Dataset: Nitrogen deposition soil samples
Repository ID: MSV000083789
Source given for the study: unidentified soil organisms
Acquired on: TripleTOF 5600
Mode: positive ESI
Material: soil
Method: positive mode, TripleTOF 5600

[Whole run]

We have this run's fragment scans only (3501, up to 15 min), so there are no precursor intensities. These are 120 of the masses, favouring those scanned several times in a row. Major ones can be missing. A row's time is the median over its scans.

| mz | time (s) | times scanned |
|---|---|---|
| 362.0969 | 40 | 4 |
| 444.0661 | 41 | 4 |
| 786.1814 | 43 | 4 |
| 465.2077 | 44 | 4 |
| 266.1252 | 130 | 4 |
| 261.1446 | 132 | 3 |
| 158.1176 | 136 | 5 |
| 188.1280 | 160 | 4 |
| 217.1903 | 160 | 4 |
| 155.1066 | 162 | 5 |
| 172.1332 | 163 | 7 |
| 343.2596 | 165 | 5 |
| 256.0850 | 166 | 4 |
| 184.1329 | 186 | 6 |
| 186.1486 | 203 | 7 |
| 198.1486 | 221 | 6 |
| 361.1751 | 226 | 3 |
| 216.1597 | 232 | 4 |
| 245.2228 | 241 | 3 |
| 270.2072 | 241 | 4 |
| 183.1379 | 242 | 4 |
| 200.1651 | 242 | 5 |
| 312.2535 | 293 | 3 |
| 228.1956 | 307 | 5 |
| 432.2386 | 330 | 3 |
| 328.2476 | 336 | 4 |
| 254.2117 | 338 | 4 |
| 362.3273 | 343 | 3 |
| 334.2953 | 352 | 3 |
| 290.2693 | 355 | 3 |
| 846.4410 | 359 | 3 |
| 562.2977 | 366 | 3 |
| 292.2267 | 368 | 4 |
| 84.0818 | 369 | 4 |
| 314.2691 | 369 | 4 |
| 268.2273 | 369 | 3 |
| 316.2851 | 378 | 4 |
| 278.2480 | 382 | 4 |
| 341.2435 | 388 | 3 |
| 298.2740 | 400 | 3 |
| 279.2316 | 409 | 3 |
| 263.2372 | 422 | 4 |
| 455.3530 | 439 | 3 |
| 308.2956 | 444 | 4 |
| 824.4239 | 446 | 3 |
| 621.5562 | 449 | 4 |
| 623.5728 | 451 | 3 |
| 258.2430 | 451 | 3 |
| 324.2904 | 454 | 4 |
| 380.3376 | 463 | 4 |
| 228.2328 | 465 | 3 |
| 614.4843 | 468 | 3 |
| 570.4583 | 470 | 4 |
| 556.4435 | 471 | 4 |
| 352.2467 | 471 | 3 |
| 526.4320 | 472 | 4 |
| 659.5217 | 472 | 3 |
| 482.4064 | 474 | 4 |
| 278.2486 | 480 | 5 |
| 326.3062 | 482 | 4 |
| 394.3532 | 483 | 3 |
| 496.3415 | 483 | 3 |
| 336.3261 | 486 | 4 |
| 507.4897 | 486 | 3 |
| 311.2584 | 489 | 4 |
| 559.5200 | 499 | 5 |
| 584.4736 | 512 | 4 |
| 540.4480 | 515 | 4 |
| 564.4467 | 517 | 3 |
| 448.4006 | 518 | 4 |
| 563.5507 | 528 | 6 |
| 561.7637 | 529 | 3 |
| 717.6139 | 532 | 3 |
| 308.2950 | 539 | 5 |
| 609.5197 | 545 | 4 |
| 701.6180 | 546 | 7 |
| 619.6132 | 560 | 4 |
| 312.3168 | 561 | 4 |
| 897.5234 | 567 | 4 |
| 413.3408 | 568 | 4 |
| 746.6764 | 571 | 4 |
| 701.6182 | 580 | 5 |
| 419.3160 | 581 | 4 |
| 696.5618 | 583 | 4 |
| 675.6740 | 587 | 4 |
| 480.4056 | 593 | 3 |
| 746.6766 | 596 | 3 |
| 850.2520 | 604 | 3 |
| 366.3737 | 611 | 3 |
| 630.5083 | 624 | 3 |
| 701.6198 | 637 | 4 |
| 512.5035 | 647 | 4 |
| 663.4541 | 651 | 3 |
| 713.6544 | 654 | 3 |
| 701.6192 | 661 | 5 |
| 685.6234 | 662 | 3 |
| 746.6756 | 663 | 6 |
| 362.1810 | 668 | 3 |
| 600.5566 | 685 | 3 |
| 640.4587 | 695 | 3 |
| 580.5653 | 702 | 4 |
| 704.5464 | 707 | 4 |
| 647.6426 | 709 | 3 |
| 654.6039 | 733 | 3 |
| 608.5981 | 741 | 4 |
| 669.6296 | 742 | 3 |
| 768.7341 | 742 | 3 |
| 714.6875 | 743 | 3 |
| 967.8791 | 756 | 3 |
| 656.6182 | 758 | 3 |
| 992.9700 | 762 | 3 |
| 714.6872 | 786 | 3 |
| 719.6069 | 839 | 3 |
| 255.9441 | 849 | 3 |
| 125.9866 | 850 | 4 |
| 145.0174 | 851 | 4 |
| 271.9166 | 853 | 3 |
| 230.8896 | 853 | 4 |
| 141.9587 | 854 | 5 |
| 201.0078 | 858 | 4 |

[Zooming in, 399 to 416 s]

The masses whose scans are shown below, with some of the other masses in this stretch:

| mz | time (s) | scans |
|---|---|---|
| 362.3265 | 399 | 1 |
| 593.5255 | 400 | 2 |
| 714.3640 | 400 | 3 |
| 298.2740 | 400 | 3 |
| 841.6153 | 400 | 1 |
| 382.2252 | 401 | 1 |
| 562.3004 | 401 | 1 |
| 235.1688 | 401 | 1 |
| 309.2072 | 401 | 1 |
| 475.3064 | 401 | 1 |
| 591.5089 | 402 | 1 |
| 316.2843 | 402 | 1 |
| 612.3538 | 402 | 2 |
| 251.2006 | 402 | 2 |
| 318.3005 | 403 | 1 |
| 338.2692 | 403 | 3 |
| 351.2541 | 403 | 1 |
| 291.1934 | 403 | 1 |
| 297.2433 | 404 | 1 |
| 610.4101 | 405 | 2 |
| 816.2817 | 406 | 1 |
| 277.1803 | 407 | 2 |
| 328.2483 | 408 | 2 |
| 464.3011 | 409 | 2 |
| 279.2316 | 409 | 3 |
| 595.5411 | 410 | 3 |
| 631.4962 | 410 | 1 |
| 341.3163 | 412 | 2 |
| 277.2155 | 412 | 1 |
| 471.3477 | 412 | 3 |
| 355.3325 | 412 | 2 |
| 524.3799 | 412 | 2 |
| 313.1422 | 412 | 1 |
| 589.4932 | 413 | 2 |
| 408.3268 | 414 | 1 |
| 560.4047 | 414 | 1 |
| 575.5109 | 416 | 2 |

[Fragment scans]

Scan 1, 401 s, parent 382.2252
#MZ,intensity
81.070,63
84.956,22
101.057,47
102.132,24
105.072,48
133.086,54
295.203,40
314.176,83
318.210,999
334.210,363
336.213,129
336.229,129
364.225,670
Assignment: Precursor loses CH2O2 + H2O to 318.210. Small ions: 81.070 C6H9+.

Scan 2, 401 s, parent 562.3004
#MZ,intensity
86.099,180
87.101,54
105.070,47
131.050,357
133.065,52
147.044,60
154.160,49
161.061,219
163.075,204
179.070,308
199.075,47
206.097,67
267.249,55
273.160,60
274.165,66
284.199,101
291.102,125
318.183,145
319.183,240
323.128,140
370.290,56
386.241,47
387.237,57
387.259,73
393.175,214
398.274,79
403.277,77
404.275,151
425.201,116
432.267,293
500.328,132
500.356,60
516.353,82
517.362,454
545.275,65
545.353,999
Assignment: Composition C30H44NO9+; not identified further.

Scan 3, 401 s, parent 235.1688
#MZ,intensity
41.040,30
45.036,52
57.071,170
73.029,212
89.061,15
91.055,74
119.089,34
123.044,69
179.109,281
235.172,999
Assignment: Small ions: 91.055 C7H7+, 73.029 C3H5O2+. Commonly read as 91.055 (benzyl or tropylium), though other structures fit.

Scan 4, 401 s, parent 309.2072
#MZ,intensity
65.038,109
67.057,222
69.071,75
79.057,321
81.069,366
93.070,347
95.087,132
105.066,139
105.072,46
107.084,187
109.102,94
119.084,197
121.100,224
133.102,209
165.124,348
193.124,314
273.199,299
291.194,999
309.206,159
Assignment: Best ion formula, uncertain: C18H29O4+. A better scan would help confirm this.

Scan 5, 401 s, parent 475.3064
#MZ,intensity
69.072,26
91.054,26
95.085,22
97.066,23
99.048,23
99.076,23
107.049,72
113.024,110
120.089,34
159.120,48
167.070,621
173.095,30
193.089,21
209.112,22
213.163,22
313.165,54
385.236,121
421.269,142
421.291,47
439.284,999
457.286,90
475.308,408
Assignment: Best ion formula, uncertain: C28H43O6+.
Peak assignments: 475.308 C28H43O6+ precursor | 439.284 C28H39O4+ (loss of 2 H2O) | 385.236 C24H33O4+ (loss of C4H10O2) | 313.165 C16H25O6+ (loss of C12H18) | 167.070 C9H11O3+ | 113.024 C5H5O3+ | 107.049 C7H7O+

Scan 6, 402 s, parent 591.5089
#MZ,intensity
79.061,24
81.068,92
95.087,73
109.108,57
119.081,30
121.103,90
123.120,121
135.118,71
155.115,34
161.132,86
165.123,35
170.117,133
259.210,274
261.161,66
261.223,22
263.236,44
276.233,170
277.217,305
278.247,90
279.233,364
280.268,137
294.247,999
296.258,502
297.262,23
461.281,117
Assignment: Best ion formula, uncertain: C36H67N2O4+. This ion alone may not settle the call. Some main peaks are unassigned, so the spectrum may be mixed.

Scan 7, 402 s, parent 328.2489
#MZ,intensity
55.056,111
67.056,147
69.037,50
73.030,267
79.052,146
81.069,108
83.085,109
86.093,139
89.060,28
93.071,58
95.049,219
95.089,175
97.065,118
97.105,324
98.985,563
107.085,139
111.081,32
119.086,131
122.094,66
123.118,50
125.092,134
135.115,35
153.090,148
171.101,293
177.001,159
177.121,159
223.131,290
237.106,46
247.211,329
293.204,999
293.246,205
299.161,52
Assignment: Best ion formula, uncertain: C18H34NO4+. Some main peaks are unassigned, so the spectrum may be mixed.

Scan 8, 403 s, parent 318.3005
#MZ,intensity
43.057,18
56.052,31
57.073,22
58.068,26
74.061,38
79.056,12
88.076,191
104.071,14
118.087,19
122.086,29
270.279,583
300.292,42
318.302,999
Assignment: Composition C18H40NO3+; not identified further.
Peak assignments: 318.302 C18H40NO3+ precursor | 300.292 C18H38NO2+ (loss of H2O) | 270.279 C17H36NO+ (loss of CH4O2) | 88.076 C4H10NO+
Structure candidates for C18H39NO3 [M+H]+, most likely first: N,N-bis(2-hydroxyethyl)tetradecan-1-amine oxide, CCCCCCCCCCCCCC[N+]([O-])(CCO)CCO, p=27% | none of these, p=73%

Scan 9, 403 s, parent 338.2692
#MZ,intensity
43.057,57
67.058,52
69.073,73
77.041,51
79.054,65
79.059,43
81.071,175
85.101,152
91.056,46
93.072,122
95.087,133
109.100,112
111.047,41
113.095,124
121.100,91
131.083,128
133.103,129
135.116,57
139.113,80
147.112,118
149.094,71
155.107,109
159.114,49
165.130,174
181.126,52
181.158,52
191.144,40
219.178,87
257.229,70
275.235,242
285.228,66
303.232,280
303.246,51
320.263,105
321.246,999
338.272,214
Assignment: Composition C20H36NO3+; not identified further. A better scan would help confirm this.

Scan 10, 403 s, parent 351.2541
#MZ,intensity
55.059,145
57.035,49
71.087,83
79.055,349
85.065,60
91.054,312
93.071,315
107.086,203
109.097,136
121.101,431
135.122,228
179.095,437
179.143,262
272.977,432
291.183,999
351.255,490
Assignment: Best ion formula, uncertain: C21H35O4+. This spectrum alone may not be enough to confirm it. Some main peaks are unassigned, so the spectrum may be mixed.

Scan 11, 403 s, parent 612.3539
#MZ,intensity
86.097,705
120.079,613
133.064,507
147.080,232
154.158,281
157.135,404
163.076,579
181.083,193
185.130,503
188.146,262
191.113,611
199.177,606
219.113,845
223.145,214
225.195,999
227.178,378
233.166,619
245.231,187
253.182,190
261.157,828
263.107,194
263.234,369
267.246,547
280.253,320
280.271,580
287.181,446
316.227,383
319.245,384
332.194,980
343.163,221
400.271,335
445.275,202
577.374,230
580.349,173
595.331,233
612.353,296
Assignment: Precursor loses NH3 to 595.331. Small ions: 86.097 C5H12N+. Commonly read as 86.097 (leucine or isoleucine immonium), though other structures fit.

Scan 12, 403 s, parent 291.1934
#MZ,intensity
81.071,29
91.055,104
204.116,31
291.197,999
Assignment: Best ion formula, uncertain: C18H27O3+. A better scan would help confirm this.
Peak assignments: 291.197 C18H27O3+ precursor | 204.116 C13H16O2+• | 91.055 C7H7+ | 81.071 C6H9+

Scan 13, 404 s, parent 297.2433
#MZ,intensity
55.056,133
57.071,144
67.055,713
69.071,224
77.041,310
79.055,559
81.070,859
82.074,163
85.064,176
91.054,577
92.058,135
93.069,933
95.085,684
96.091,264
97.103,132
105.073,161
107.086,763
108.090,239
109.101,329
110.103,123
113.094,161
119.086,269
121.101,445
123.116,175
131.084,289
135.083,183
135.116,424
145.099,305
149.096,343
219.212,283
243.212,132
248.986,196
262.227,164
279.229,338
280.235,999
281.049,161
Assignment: Composition C18H33O3+; not identified further.
Peak assignments: 243.212 C18H27+ (loss of 3 H2O) | 219.212 C16H27+ (loss of C2H6O3) | 149.096 C10H13O+ | 123.116 C9H15+ (loss of C9H18O3) | 121.101 C9H13+ (loss of C9H20O3) | 119.086 C9H11+ | 109.101 C8H13+ (loss of C10H20O3) | 107.086 C8H11+ (loss of C10H22O3) | 95.085 C7H11+ | 93.069 C7H9+ | 91.054 C7H7+ | 85.064 C5H9O+ | 81.070 C6H9+ | 79.055 C6H7+ | 67.055 C5H7+ | 57.071 C4H9+

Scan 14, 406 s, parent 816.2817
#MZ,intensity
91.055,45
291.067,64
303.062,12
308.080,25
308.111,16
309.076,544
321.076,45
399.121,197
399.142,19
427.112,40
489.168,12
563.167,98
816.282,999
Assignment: Tentatively O=C(Cc1ccccc1)Oc1c(OC(=O)Cc2ccccc2)c(-c2ccc(O)cc2)c(OC(=O)Cc2ccccc2)c(OC(=O)Cc2ccccc2)c1-c1ccc(O)cc1 (C50H38O10, [M+NH4]+).
Peak assignments: 816.282 C50H42NO10+ precursor | 399.121 C25H19O5+ | 321.076 C19H13O5+ | 309.076 C18H13O5+ | 291.067 C18H11O4+ | 91.055 C7H7+
Structure candidates for C50H38O10 [M+NH4]+, most likely first: O=C(Cc1ccccc1)Oc1c(OC(=O)Cc2ccccc2)c(-c2ccc(O)cc2)c(OC(=O)Cc2ccccc2)c(OC(=O)Cc2ccccc2)c1-c1ccc(O)cc1, p=51% | none of these, p=49%

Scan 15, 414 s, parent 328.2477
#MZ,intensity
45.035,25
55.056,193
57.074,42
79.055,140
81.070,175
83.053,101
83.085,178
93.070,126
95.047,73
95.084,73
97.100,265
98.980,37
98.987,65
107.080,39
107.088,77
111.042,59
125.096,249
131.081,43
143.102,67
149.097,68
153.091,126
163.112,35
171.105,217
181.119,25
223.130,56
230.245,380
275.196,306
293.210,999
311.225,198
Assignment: Composition C18H34NO4+; not identified further.
Peak assignments: 293.210 C18H29O3+ (loss of H2O + NH3) | 171.105 C12H13N+• | 153.091 C9H13O2+ (loss of C9H21NO2) | 149.097 C10H13O+ | 125.096 C8H13O+ | 93.070 C7H9+ | 83.085 C6H11+ | 81.070 C6H9+ | 79.055 C6H7+

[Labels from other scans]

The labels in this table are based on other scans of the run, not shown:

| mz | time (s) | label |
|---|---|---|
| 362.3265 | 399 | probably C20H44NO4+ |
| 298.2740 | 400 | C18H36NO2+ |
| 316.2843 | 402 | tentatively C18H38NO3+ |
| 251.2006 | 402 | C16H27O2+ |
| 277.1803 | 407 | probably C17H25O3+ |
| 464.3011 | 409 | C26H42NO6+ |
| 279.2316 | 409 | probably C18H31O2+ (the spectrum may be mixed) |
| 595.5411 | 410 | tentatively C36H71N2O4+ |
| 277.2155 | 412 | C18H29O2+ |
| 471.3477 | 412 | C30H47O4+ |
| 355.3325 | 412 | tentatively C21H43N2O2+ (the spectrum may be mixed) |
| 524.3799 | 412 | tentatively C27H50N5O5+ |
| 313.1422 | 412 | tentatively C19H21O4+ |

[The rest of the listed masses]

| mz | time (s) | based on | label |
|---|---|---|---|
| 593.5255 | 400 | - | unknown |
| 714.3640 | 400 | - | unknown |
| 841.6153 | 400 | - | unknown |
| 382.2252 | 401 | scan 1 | unknown |
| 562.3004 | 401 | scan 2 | probably C30H44NO9+ |
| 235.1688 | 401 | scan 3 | unknown |
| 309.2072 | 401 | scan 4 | tentatively C18H29O4+ |
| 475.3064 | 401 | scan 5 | tentatively C28H43O6+ |
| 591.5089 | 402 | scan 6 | tentatively C36H67N2O4+ (the spectrum may be mixed) |
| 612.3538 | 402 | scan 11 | unknown |
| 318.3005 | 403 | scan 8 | C18H40NO3+ |
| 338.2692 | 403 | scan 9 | probably C20H36NO3+ |
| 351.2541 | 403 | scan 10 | tentatively C21H35O4+ (the spectrum may be mixed) |
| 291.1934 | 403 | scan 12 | tentatively C18H27O3+ |
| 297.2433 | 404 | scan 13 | C18H33O3+ |
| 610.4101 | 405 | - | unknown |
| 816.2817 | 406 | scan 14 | tentatively O=C(Cc1ccccc1)Oc1c(OC(=O)Cc2ccccc2)c(-c2ccc(O)cc2)c(OC(=O)Cc2ccccc2)c(OC(=O)Cc2ccccc2)c1-c1ccc(O)cc1, C50H38O10 [M+NH4]+ |
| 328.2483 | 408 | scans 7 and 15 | tentatively C18H34NO4+ (the spectrum may be mixed) |
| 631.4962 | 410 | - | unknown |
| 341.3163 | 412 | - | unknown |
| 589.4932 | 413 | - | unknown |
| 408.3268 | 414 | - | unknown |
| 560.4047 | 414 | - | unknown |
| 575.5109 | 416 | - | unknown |